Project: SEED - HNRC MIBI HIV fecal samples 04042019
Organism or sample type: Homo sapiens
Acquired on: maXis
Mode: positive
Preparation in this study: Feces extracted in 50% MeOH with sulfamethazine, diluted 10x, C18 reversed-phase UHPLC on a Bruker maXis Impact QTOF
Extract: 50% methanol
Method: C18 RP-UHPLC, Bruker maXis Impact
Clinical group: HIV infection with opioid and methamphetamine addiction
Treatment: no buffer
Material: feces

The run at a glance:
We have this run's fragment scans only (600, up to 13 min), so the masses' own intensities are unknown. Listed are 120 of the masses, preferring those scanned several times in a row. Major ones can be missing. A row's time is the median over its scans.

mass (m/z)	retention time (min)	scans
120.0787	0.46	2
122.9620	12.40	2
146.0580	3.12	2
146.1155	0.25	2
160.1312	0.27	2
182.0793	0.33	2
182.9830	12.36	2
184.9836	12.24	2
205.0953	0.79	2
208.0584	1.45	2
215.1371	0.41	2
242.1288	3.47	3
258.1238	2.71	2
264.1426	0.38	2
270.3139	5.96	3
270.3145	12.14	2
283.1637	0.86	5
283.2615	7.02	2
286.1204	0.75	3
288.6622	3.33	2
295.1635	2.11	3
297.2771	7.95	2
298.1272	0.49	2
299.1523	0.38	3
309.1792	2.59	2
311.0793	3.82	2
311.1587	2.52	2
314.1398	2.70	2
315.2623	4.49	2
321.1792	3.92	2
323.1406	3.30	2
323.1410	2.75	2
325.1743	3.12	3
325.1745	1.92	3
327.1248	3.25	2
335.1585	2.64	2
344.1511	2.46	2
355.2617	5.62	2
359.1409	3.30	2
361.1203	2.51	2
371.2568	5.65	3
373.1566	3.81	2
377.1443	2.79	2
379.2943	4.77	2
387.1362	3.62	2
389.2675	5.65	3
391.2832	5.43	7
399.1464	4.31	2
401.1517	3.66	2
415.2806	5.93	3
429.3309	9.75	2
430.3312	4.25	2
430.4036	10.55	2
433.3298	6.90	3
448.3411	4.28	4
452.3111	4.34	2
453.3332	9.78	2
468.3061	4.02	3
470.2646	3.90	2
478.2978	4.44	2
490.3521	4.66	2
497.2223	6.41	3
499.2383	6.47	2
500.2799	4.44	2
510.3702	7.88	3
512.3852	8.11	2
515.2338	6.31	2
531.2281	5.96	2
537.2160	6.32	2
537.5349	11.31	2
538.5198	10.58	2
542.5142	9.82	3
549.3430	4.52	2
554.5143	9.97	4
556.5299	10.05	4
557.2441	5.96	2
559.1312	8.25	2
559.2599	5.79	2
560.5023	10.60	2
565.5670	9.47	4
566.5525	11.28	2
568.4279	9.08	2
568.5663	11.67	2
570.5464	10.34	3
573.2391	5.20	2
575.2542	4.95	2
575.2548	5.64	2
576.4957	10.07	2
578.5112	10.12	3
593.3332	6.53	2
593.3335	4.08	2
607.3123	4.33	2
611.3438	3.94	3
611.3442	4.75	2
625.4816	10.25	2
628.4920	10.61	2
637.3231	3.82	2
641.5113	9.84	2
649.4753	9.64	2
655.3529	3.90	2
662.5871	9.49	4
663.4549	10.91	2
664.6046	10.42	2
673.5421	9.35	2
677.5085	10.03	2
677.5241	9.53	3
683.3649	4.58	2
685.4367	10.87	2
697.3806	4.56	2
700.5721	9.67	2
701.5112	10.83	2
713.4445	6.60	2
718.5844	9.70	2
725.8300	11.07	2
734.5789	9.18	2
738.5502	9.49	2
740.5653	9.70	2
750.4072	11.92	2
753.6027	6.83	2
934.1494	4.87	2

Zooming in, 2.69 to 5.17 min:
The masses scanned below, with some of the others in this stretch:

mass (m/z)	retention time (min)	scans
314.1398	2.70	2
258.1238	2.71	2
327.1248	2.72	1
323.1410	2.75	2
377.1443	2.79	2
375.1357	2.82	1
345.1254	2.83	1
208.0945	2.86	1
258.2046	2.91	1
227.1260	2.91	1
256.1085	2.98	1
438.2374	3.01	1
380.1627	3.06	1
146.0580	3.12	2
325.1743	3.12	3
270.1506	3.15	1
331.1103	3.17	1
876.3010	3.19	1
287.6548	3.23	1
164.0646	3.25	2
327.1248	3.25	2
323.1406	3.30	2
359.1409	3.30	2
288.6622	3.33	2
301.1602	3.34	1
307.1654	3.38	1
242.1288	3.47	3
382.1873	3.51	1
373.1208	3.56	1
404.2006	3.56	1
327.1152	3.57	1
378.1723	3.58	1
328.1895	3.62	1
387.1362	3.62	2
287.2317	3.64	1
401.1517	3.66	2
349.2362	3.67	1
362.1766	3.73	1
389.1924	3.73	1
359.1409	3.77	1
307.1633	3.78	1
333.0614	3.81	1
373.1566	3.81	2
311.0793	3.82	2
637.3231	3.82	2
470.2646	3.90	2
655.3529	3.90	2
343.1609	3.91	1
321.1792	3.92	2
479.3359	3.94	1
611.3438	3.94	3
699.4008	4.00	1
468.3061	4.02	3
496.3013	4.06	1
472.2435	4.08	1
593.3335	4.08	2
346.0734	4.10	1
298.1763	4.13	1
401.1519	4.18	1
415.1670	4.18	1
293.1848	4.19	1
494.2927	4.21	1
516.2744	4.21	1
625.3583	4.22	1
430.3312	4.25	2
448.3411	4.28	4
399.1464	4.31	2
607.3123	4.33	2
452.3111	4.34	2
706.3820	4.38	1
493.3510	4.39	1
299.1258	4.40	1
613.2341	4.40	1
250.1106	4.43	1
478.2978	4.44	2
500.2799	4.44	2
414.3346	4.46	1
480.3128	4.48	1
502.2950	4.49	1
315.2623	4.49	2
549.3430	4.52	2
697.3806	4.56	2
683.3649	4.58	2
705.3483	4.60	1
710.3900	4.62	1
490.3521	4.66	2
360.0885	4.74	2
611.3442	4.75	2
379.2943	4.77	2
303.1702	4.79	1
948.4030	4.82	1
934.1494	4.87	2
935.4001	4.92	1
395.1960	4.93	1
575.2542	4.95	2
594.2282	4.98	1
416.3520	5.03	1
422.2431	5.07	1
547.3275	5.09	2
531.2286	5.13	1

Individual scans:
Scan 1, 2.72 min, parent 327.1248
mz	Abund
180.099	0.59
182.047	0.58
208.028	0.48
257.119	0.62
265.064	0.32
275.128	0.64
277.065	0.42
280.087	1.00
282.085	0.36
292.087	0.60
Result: Likely formula C19H19ClN2O ([M+H]+, ion C19H20ClN2O+). Confidence 0.91. Class: Benzazepines.
Ranked candidates for C19H19ClN2O [M+H]+: OC1Cc2cccnc2C(=C2CCNCC2)c2ccc(Cl)cc21 18%; OC1Cc2cc(Cl)ccc2C(=C2CCNCC2)c2ncccc21 15%; not listed 67%
Annotated peaks: 280.087 C18H15ClN+ (loss of CH5NO); 292.087 C19H15ClN+ (loss of H2O + NH3)

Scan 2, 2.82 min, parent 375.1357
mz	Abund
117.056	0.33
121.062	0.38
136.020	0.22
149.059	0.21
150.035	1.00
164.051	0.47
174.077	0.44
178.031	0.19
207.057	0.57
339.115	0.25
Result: Likely formula C19H22N2O4S ([M+H]+, ion C19H23N2O4S+). Confidence 0.95.
Ranked candidates for C19H22N2O4S [M+H]+: CNCCN1C(=O)C(O)C(c2ccc(OC)cc2)S(=O)c2ccccc21 (in silico) 7%; CNCCN1C(=O)C(O)C(O)(c2ccc(OC)cc2)Sc2ccccc21 (in silico) 3%; not listed 90%
Annotated peaks: 121.062 C8H9O+; 136.020 C7H6NS+; 149.059 C9H9O2+; 150.035 C8H8NS+; 164.051 C9H10NS+; 178.031 C9H8NOS+; 207.057 C10H11N2OS+; 339.115 C19H19N2O2S+ (loss of 2 H2O)

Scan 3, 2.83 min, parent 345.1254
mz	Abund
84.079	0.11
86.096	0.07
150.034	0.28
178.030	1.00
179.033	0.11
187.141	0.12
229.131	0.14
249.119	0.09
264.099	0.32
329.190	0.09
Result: Best ion formula, uncertain: C16H22N2NaO3S+. Another ion of the same compound would help confirm this. Confidence 0.69.
Annotated peaks: 84.079 C5H10N+; 86.096 C5H12N+; 178.030 C9H8NOS+; 187.141 C9H19N2O2+

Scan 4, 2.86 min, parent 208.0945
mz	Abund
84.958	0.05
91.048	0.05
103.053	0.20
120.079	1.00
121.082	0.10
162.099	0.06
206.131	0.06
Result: Likely N-acetylphenylalanine, CC(=O)NC(Cc1ccccc1)C(=O)O (C11H13NO3, [M+H]+). Confidence 0.89. Class: Carboxylic acids and derivatives.
Ranked candidates for C11H13NO3 [M+H]+: N-acetylphenylalanine, CC(=O)NC(Cc1ccccc1)C(=O)O 89%; not listed 11%
Annotated peaks: 103.053 C8H7+; 120.079 C8H10N+ phenylalanine immonium

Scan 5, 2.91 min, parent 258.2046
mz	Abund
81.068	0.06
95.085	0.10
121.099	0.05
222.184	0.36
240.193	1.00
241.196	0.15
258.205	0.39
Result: Likely formula C14H27NO3 ([M+H]+, ion C14H28NO3+). Confidence 0.93.
Ranked candidates for C14H27NO3 [M+H]+: CC1NC(CCCCCCCC(=O)O)CCC1O 21%; not listed 79%
Annotated peaks: 81.068 C6H9+; 95.085 C7H11+; 121.099 C9H13+; 222.184 C14H24NO+ (loss of 2 H2O); 240.193 C14H26NO2+ (loss of H2O); 258.205 C14H28NO3+ precursor

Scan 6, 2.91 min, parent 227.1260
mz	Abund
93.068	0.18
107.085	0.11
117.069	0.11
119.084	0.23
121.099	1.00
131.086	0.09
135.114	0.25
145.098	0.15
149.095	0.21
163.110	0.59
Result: Likely formula C12H18O4 ([M+H]+, ion C12H19O4+). Confidence 0.94.
Ranked candidates for C12H18O4 [M+H]+: 12-hydroxyjasmonic acid, O=C(O)CC1CCC(=O)C1CC=CCCO 16%; 5-[4-(5-oxooxolan-2-yl)butyl]oxolan-2-one, O=C1CCC(CCCCC2CCC(=O)O2)O1 10%; 3-(2-oxo-1-oxaspiro[4.5]decan-4-yl)propanoic acid, O=C(O)CCC1CC(=O)OC12CCCCC2 3%; not listed 71%
Annotated peaks: 93.068 C7H9+; 107.085 C8H11+; 117.069 C9H9+; 119.084 C9H11+; 121.099 C9H13+; 131.086 C10H11+; 135.114 C10H15+ (loss of C2H4O4); 145.098 C11H13+; 149.095 C10H13O+ (loss of C2H6O3); 163.110 C11H15O+ (loss of CH2O2 + H2O)

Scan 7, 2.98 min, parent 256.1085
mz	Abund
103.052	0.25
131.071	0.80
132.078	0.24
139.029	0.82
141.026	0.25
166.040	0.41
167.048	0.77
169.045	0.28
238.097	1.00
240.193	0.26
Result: Formula C13H18ClNO2, ion [M+H]+. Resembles Radafaxine (O1CC(C)(C)NC(C)C1(O)c1cccc(Cl)c1) but not peak for peak; possibly an isomer. (Organoheterocyclic compounds / Oxazinanes).
Annotated peaks: 103.052 C8H7+; 132.078 C9H10N+; 139.029 C8H8Cl+; 166.040 C9H9ClN+ (loss of C4H10O2); 238.097 C13H17ClNO+ (loss of H2O)

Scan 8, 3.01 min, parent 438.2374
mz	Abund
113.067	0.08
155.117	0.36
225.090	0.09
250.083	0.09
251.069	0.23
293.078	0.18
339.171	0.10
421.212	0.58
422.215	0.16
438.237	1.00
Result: Formula C25H31N3O4, ion [M+H]+. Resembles Lunarine (O=C1CCC23C=CC(=O)NCCCCNCCCNC(=O)C=Cc4ccc(c2c4)OC3C1) but not peak for peak; possibly an isomer. Class: Coumarans.
Annotated peaks: 155.117 C8H15N2O+; 225.090 C15H13O2+; 251.069 C16H11O3+; 293.078 C18H13O4+; 421.212 C25H29N2O4+ (loss of NH3); 438.237 C25H32N3O4+ precursor

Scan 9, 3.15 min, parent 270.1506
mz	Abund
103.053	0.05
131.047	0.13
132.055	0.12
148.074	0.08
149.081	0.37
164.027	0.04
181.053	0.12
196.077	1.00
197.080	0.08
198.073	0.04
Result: Likely formula C14H23NO2S ([M+H]+, ion C14H24NO2S+). Confidence 0.99.
Annotated peaks: 103.053 C8H7+; 131.047 C9H7O+; 148.074 C9H10NO+; 196.077 C10H14NOS+ (loss of C4H10O)

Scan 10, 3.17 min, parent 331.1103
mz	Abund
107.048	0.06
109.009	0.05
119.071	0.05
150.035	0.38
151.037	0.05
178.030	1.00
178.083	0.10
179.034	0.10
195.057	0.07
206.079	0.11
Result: Likely NCCN1C(=O)C(O)C(c2ccc(O)cc2)Sc2ccccc21 (C17H18N2O3S, [M+H]+). Confidence 0.73. Class: Benzothiazepines.
Ranked candidates for C17H18N2O3S [M+H]+: NCCN1C(=O)C(O)C(c2ccc(O)cc2)Sc2ccccc21 73%; not listed 27%
Annotated peaks: 107.048 C7H7O+; 109.009 C6H5S+; 150.035 C8H8NS+; 178.030 C9H8NOS+; 178.083 C10H12NO2+; 195.057 C9H11N2OS+; 206.079 C11H12NO3+

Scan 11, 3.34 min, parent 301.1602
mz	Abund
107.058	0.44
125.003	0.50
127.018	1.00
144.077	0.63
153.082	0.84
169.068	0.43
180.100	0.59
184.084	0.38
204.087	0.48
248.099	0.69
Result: Unassigned.

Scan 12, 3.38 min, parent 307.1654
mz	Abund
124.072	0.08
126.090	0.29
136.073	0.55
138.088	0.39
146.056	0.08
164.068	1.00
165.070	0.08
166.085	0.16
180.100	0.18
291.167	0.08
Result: Composition C16H23N2O4+; not identified further. Confidence 0.99.
Annotated peaks: 126.090 C7H12NO+; 136.073 C8H10NO+; 138.088 C8H12NO+; 164.068 C9H10NO2+; 166.085 C9H12NO2+; 180.100 C10H14NO2+

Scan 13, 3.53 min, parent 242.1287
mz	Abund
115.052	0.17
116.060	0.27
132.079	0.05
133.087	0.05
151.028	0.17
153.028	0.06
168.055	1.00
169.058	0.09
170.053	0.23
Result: Best structure, with high confidence: threo-Dihydrobupropion, CC(NC(C)(C)C)C(O)c1cccc(Cl)c1 (C13H20ClNO, [M+H]+). Confidence 0.91. Class: Benzene and substituted derivatives.
Ranked candidates for C13H20ClNO [M+H]+: threo-Dihydrobupropion, CC(NC(C)(C)C)C(O)c1cccc(Cl)c1 91%; not listed 9%
Annotated peaks: 115.052 C9H7+; 132.079 C9H10N+; 168.055 C9H11ClN+ (loss of C4H10O)

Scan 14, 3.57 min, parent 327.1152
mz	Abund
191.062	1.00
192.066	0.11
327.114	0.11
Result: Best ion formula, uncertain: C18H19N2O2S+. Confidence 0.67.
Annotated peaks: 191.062 C10H11N2S+; 327.114 C18H19N2O2S+ precursor

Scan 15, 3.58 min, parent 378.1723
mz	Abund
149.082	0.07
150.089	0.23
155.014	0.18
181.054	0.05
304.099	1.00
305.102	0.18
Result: Likely formula C20H27NO4S ([M+H]+, ion C20H28NO4S+). Confidence 0.96.
Annotated peaks: 150.089 C9H12NO+; 155.014 C7H7O2S+; 304.099 C16H18NO3S+ (loss of C4H10O)

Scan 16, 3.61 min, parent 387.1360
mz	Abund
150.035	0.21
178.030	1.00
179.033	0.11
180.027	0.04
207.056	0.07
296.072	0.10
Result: Likely CNCCN1C(=O)C(OC(C)=O)C(c2ccc(O)cc2)Sc2ccccc21 (C20H22N2O4S, [M+H]+). Confidence 0.75. Class: Benzothiazepines.
Ranked candidates for C20H22N2O4S [M+H]+: CNCCN1C(=O)C(OC(C)=O)C(c2ccc(O)cc2)Sc2ccccc21 75%; not listed 25%
Annotated peaks: 150.035 C8H8NS+; 178.030 C9H8NOS+; 180.027 C8H6NO4+; 207.056 C10H11N2OS+; 296.072 C17H14NO2S+ (loss of C3H9NO2)

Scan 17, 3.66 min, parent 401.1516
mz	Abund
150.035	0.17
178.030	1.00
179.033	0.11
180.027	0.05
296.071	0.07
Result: Tentatively CC(=O)OC1C(=O)N(CCN(C)C)c2ccccc2SC1c1ccc(O)cc1 (C21H24N2O4S, [M+H]+). Confidence 0.56. Class: Benzothiazepines.
Ranked candidates for C21H24N2O4S [M+H]+: CC(=O)OC1C(=O)N(CCN(C)C)c2ccccc2SC1c1ccc(O)cc1 56%; N-Desmethyl Diltiazem, CNCCN1C(=O)C(OC(C)=O)C(c2ccc(OC)cc2)Sc2ccccc21 13%; not listed 31%
Annotated peaks: 150.035 C8H8NS+; 178.030 C9H8NOS+; 180.027 C8H6NO4+; 296.071 C17H14NO2S+

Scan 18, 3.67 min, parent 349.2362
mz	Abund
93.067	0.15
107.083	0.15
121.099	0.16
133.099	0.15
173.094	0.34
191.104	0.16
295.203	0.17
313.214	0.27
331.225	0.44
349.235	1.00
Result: Composition C21H33O4+; not identified further. Confidence 0.99.
Annotated peaks: 93.067 C7H9+; 107.083 C8H11+; 121.099 C9H13+; 133.099 C10H13+; 173.094 C12H13O+; 191.104 C12H15O2+; 295.203 C21H27O+ (loss of 3 H2O); 313.214 C21H29O2+ (loss of 2 H2O); 331.225 C21H31O3+ (loss of H2O); 349.235 C21H33O4+ precursor

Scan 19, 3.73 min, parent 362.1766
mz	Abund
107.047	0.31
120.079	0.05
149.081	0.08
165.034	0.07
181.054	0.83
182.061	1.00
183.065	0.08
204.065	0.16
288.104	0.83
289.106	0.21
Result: Likely formula C20H27NO3S ([M+H]+, ion C20H28NO3S+). Confidence 0.80.
Annotated peaks: 107.047 C7H7O+; 120.079 C8H10N+; 165.034 C9H9OS+; 182.061 C9H12NOS+; 288.104 C16H18NO2S+ (loss of C4H10O)

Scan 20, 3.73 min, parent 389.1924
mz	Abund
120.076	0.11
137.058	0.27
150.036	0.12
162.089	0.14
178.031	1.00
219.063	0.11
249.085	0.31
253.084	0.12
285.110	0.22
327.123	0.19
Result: Composition C20H30NaO6+; not identified further. Another ion of the same compound would help confirm this. Some main peaks are unassigned, so the spectrum may be mixed.

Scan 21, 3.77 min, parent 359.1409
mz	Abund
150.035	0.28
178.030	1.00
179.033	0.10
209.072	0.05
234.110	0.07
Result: Tentatively CNCCN1C(=O)C(O)C(c2ccc(OC)cc2)Sc2ccccc21 or a related isomer (C19H22N2O3S, [M+H]+). Confidence 0.51. Class: Benzothiazepines.
Ranked candidates for C19H22N2O3S [M+H]+: CNCCN1C(=O)C(O)C(c2ccc(OC)cc2)Sc2ccccc21 31%; Deacetyl-O-demethyldiltiazem, CN(C)CCN1C(=O)C(O)C(c2ccc(O)cc2)Sc2ccccc21 24%; not listed 45%
Annotated peaks: 150.035 C8H8NS+; 178.030 C9H8NOS+; 209.072 C10H13N2OS+; 234.110 C13H16NO3+

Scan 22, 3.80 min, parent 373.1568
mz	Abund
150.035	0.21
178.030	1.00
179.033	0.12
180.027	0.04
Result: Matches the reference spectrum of Desacetyldiltiazem. Formula C20H24N2O3S, ion [M+H]+, structure COc1ccc(C2Sc3ccccc3N(CCN(C)C)C(=O)C2O)cc1. Compound class: Organoheterocyclic compounds > Benzothiazepines.
Annotated peaks: 150.035 C8H8NS+; 178.030 C9H8NOS+

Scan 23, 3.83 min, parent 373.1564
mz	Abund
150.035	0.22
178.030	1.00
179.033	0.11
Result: Level 2: Desacetyldiltiazem | C20H24N2O3S | [M+H]+ | COc1ccc(C2Sc3ccccc3N(CCN(C)C)C(=O)C2O)cc1. Compound class: Organoheterocyclic compounds / Benzothiazepines.
Annotated peaks: 150.035 C8H8NS+; 178.030 C9H8NOS+

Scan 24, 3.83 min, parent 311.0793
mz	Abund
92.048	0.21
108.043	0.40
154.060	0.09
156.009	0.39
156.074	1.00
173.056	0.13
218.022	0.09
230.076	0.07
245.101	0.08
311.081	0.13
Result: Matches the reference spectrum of Sulfadimethoxine. Formula C12H14N4O4S, ion [M+H]+, structure COc1cc(NS(=O)(=O)c2ccc(N)cc2)nc(OC)n1. Ambiguous: Sulfadoxine (COc1ncnc(NS(=O)(=O)c2ccc(N)cc2)c1OC) fits too. (Benzenoids > Benzene and substituted derivatives).
Annotated peaks: 92.048 C6H6N+; 108.043 C6H6NO+; 154.060 C6H8N3O2+; 156.009 C6H6NO2S+; 156.074 C6H10N3O2+; 218.022 C6H8N3O4S+ (loss of C6H7N); 245.101 C12H13N4O2+ (loss of H2O2S); 311.081 C12H15N4O4S+ precursor

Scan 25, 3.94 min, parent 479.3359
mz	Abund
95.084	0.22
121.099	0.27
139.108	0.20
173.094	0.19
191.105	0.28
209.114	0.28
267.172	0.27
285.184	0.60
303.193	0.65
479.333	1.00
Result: Best ion formula, uncertain: C28H47O6+. Confidence 0.53.
Ranked candidates for C28H46O6 [M+H]+: CC(C)(O)CCCC(O)C(C)(O)C1CCC2C3=CC(=O)C4CC(O)C(O)CC4(C)C3CCC21C (in silico) 13%; not listed 87%
Annotated peaks: 95.084 C7H11+; 121.099 C9H13+; 173.094 C12H13O+; 191.105 C12H15O2+; 209.114 C12H17O3+; 303.193 C19H27O3+; 479.333 C28H47O6+ precursor

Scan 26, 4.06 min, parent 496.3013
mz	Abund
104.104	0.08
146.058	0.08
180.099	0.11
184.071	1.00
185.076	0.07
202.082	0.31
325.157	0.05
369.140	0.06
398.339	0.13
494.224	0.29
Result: A weak lead: PC 15:0, C23H46NO8P, [M+H]+. Confidence 0.88.
Annotated peaks: 146.058 C9H8NO+; 180.099 C10H14NO2+; 184.071 C5H15NO4P+

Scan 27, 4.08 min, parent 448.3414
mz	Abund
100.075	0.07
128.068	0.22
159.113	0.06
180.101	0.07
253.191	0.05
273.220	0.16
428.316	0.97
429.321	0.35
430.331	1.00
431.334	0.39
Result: Composition C27H46NO4+; not identified further. Confidence 1.00. Class: Steroids and steroid derivatives.
Annotated peaks: 100.075 C5H10NO+; 128.068 C6H10NO2+; 180.101 C10H14NO2+; 273.220 C19H29O+; 430.331 C27H44NO3+ (loss of H2O)

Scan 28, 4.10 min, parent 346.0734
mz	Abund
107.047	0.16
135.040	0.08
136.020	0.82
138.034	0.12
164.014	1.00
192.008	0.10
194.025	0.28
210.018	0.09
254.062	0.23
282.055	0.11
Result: Tentatively O=C(O)CN1C(=O)C(O)C(c2ccc(O)cc2)Sc2ccccc21 (C17H15NO5S, [M+H]+). Confidence 0.65. Class: Benzothiazepines.
Ranked candidates for C17H15NO5S [M+H]+: O=C(O)CN1C(=O)C(O)C(c2ccc(O)cc2)Sc2ccccc21 65%; not listed 35%
Annotated peaks: 107.047 C7H7O+; 136.020 C7H6NS+; 164.014 C8H6NOS+; 192.008 C9H6NO2S+; 194.025 C9H8NO2S+; 254.062 C15H12NOS+ (loss of C2H4O4); 282.055 C16H12NO2S+ (loss of CH2O2 + H2O)

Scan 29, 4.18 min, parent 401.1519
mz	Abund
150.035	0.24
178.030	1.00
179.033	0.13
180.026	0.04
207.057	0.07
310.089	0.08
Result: Likely N-Desmethyl Diltiazem, CNCCN1C(=O)C(OC(C)=O)C(c2ccc(OC)cc2)Sc2ccccc21 (C21H24N2O4S, [M+H]+). Confidence 0.75. Class: Benzothiazepines.
Ranked candidates for C21H24N2O4S [M+H]+: N-Desmethyl Diltiazem, CNCCN1C(=O)C(OC(C)=O)C(c2ccc(OC)cc2)Sc2ccccc21 75%; not listed 25%
Annotated peaks: 150.035 C8H8NS+; 178.030 C9H8NOS+; 180.026 C8H6NO4+; 207.057 C10H11N2OS+; 310.089 C18H16NO2S+ (loss of C3H9NO2)

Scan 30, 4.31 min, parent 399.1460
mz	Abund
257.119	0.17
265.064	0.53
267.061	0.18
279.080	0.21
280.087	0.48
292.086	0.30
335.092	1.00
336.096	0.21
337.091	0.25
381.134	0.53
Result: Tentatively CCOC(=O)N1CCC(=C2c3ccc(Cl)cc3C(O)Cc3cccnc32)CC1 or a related isomer (C22H23ClN2O3, [M+H]+). Confidence 0.51. Class: Benzazepines.
Ranked candidates for C22H23ClN2O3 [M+H]+: CCOC(=O)N1CCC(=C2c3ccc(Cl)cc3C(O)Cc3cccnc32)CC1 21%; CCOC(=O)N1CCC(=C2c3ccc(Cl)cc3CC(O)c3cccnc32)CC1 8%; not listed 71%
Annotated peaks: 280.087 C18H15ClN+; 292.086 C19H15ClN+; 335.092 C20H16ClN2O+; 381.134 C22H22ClN2O2+ (loss of H2O)

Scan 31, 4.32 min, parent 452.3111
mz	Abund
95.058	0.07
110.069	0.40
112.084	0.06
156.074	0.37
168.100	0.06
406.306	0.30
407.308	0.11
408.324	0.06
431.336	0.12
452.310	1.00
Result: Likely formula C24H41N3O5 ([M+H]+, ion C24H42N3O5+). Confidence 0.91. Class: Carboxylic acids and derivatives.
Ranked candidates for C24H41N3O5 [M+H]+: O=C(O)CCCCCCCCCCCCCCCCC(=O)NC(Cc1cnc[nH]1)C(=O)O (in silico) 12%; O=C(CCCCCCCC1OC1CCCCCCCCO)NC(Cc1cnc[nH]1)C(=O)O (in silico) 4%; not listed 84%
Annotated peaks: 95.058 C5H7N2+; 110.069 C5H8N3+; 112.084 C5H10N3+; 156.074 C6H10N3O2+; 168.100 C9H14NO2+; 406.306 C23H40N3O3+ (loss of CH2O2); 452.310 C24H42N3O5+ precursor

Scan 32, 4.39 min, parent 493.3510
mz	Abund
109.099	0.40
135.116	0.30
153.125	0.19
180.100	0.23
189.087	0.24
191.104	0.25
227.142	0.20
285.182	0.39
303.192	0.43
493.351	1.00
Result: Fragments with one fitting formula: 135.116 C10H15+.

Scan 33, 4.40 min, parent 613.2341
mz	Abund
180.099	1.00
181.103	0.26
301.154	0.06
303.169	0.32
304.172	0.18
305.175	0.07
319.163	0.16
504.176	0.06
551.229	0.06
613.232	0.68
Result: Likely formula C33H35FN2O7 ([M+Na]+, ion C33H35FN2NaO7+). Another ion of the same compound would help confirm this. Confidence 0.83.
Annotated peaks: 551.229 C32H33FN2NaO4+ (loss of CH2O3); 613.232 C33H35FN2NaO7+ precursor

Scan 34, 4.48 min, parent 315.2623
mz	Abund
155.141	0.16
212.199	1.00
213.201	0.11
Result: Tentatively 2-[3-(decanoylamino)propyl-dimethylazaniumyl]acetate, CCCCCCCCCC(=O)NCCC[N+](C)(C)CC(=O)[O-] (C17H34N2O3, [M+H]+). Confidence 0.53.
Ranked candidates for C17H34N2O3 [M+H]+: 2-[3-(decanoylamino)propyl-dimethylazaniumyl]acetate, CCCCCCCCCC(=O)NCCC[N+](C)(C)CC(=O)[O-] 53%; not listed 47%
Annotated peaks: 155.141 C10H19O+; 212.199 C13H26NO+

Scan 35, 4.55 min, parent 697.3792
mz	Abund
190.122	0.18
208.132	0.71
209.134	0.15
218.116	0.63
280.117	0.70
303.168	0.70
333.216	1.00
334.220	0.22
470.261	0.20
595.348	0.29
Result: Unassigned.

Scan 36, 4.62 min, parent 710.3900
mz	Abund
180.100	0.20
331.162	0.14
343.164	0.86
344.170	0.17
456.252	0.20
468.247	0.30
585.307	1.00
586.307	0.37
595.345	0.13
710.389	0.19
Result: Ranked ion formulas (unconfirmed): C33H60NO15+ 0.14.

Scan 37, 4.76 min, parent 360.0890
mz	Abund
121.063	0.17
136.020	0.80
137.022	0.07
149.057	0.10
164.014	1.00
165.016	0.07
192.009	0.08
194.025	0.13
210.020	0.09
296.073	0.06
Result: Tentatively COc1ccc(C2Sc3ccccc3N(CC(=O)O)C(=O)C2O)cc1 (C18H17NO5S, [M+H]+). Confidence 0.65. Class: Benzothiazepines.
Ranked candidates for C18H17NO5S [M+H]+: COc1ccc(C2Sc3ccccc3N(CC(=O)O)C(=O)C2O)cc1 65%; not listed 35%
Annotated peaks: 121.063 C8H9O+; 136.020 C7H6NS+; 149.057 C9H9O2+; 164.014 C8H6NOS+; 192.009 C9H6NO2S+; 194.025 C9H8NO2S+; 210.020 C9H8NO3S+; 296.073 C17H14NO2S+ (loss of CH2O2 + H2O)

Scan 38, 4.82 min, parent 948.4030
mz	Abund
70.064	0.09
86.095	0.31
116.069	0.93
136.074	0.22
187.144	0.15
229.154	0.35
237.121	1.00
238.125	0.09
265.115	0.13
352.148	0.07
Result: Fragments with one fitting formula: 116.069 C5H10NO2+, 86.095 C5H12N+, 70.064 C4H8N+.

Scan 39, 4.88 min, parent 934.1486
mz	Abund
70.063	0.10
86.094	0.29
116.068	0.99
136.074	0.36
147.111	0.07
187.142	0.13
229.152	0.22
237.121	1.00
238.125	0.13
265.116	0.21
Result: Fragments with one fitting formula: 116.068 C5H10NO2+, 86.094 C5H12N+, 70.063 C4H8N+.

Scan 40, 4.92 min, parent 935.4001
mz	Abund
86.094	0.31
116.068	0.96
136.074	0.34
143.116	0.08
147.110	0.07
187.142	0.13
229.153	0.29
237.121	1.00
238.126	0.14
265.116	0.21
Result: Fragments with one fitting formula: 147.110 C6H15N2O2+, 116.068 C5H10NO2+, 86.094 C5H12N+.

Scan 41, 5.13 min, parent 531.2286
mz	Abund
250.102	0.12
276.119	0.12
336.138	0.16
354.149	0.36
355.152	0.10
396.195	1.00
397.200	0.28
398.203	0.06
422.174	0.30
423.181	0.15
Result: Best ion formula, uncertain: C31H32FN2O5+. Confidence 0.58.
Annotated peaks: 250.102 C17H13FN+; 423.181 C28H24FN2O+

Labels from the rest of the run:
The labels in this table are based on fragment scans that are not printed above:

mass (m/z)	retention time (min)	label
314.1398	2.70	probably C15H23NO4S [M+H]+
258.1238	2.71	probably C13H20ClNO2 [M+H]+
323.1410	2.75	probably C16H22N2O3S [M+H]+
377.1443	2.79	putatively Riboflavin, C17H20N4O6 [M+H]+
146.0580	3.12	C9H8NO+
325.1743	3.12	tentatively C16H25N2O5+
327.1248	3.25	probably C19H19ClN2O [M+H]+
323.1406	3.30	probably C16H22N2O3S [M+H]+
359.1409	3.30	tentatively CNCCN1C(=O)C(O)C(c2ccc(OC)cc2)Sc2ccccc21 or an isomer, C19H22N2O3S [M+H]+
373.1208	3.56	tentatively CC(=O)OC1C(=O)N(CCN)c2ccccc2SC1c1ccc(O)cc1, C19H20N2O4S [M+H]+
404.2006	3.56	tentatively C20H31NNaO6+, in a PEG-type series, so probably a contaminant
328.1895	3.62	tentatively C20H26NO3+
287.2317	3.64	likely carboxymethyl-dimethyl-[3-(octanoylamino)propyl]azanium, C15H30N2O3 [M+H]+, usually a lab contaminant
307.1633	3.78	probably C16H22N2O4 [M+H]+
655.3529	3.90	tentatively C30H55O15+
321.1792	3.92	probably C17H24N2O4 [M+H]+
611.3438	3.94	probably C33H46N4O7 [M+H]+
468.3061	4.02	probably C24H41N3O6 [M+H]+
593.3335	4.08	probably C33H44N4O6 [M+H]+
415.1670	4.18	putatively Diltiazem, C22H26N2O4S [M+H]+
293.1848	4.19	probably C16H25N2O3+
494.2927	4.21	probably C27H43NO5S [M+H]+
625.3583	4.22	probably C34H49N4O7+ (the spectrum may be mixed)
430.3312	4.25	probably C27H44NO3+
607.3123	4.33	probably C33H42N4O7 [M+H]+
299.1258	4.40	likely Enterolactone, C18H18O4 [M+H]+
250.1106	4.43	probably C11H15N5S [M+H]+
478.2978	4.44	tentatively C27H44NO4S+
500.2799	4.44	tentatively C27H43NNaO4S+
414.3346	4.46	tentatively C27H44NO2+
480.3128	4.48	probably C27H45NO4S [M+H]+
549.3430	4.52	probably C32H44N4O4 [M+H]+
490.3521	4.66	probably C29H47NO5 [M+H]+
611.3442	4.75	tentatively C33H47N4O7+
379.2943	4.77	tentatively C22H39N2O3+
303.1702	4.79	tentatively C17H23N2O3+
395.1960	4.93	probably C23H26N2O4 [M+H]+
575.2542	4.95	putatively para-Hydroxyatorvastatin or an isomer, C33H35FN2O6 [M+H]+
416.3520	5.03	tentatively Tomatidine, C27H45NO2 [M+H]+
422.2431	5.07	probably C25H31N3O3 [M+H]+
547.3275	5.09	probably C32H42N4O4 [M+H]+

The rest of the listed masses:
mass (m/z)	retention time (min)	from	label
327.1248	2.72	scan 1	probably C19H19ClN2O [M+H]+
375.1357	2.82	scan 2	probably C19H22N2O4S [M+H]+
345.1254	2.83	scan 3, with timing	probably [M+Na]+ of the molecule that gives 323.1410 (C16H22N2O3S)
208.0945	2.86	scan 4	likely N-acetylphenylalanine, C11H13NO3 [M+H]+
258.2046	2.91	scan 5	probably C14H27NO3 [M+H]+
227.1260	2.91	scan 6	probably C12H18O4 [M+H]+
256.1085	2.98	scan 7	tentatively Radafaxine or an isomer, C13H18ClNO2 [M+H]+
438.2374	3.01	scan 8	tentatively Lunarine or an isomer, C25H31N3O4 [M+H]+
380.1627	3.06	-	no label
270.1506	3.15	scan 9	probably C14H23NO2S [M+H]+
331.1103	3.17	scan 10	likely NCCN1C(=O)C(O)C(c2ccc(O)cc2)Sc2ccccc21, C17H18N2O3S [M+H]+
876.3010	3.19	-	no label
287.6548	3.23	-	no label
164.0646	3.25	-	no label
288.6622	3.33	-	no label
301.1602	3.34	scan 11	no label
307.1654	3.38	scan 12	C16H23N2O4+
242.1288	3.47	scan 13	threo-Dihydrobupropion, C13H20ClNO [M+H]+
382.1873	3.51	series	likely an ethoxylated polymer, in a series 44.026 Da apart in neutral mass
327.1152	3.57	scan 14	tentatively C18H19N2O2S+
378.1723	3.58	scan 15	probably C20H27NO4S [M+H]+
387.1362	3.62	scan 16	likely CNCCN1C(=O)C(OC(C)=O)C(c2ccc(O)cc2)Sc2ccccc21, C20H22N2O4S [M+H]+
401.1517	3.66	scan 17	tentatively CC(=O)OC1C(=O)N(CCN(C)C)c2ccccc2SC1c1ccc(O)cc1, C21H24N2O4S [M+H]+
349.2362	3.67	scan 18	C21H33O4+
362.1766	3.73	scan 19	probably C20H27NO3S [M+H]+
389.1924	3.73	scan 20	probably C20H30NaO6+ (the spectrum may be mixed)
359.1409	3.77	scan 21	tentatively CNCCN1C(=O)C(O)C(c2ccc(OC)cc2)Sc2ccccc21 or an isomer, C19H22N2O3S [M+H]+
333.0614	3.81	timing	probably [M+Na]+ of the molecule that gives 311.0793 (putatively Sulfadimethoxine or an isomer), often an added standard
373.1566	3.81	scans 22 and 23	putatively Desacetyldiltiazem, C20H24N2O3S [M+H]+
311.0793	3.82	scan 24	putatively Sulfadimethoxine or an isomer, C12H14N4O4S [M+H]+, often an added standard
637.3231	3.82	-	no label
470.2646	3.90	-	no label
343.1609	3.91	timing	probably [M+Na]+ of the molecule that gives 321.1792 (C17H24N2O4)
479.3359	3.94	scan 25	tentatively C28H47O6+
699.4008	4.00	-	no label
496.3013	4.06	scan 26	tentatively PC 15:0, C23H46NO8P [M+H]+
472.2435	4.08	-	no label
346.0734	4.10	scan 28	tentatively O=C(O)CN1C(=O)C(O)C(c2ccc(O)cc2)Sc2ccccc21, C17H15NO5S [M+H]+
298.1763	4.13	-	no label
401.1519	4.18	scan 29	likely N-Desmethyl Diltiazem, C21H24N2O4S [M+H]+
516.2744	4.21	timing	probably [M+Na]+ of the molecule that gives 494.2927 (C27H43NO5S)
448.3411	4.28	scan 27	C27H46NO4+
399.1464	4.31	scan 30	tentatively CCOC(=O)N1CCC(=C2c3ccc(Cl)cc3C(O)Cc3cccnc32)CC1 or an isomer, C22H23ClN2O3 [M+H]+
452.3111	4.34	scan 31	probably C24H41N3O5 [M+H]+
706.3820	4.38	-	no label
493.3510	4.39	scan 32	no label
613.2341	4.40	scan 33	probably C33H35FN2O7 [M+Na]+
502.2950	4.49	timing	probably [M+Na]+ of the molecule that gives 480.3128 (C27H45NO4S)
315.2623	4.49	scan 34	tentatively 2-[3-(decanoylamino)propyl-dimethylazaniumyl]acetate, C17H34N2O3 [M+H]+, usually a lab contaminant
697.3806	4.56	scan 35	no label
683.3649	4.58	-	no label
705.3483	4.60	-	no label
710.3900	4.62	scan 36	no label
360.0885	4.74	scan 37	tentatively COc1ccc(C2Sc3ccccc3N(CC(=O)O)C(=O)C2O)cc1, C18H17NO5S [M+H]+
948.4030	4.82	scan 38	no label
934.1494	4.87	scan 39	no label
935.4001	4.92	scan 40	no label
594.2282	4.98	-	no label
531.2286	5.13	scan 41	tentatively C31H32FN2O5+

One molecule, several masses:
- At 2.75 min, 2 masses probably come from one molecule, C16H22N2O3S: 323.1410 [M+H]+ and 345.1254 [M+Na]+.
- At 3.82 min, 2 masses probably come from one molecule, putatively Sulfadimethoxine or an isomer (C12H14N4O4S), often an added standard: 311.0793 [M+H]+ and 333.0614 [M+Na]+.
- At 3.92 min, 2 masses probably come from one molecule, C17H24N2O4: 321.1792 [M+H]+ and 343.1609 [M+Na]+.
- At 4.21 min, 2 masses probably come from one molecule, C27H43NO5S: 494.2927 [M+H]+ and 516.2744 [M+Na]+.
- At 4.48 min, 2 masses probably come from one molecule, C27H45NO4S: 480.3128 [M+H]+ and 502.2950 [M+Na]+.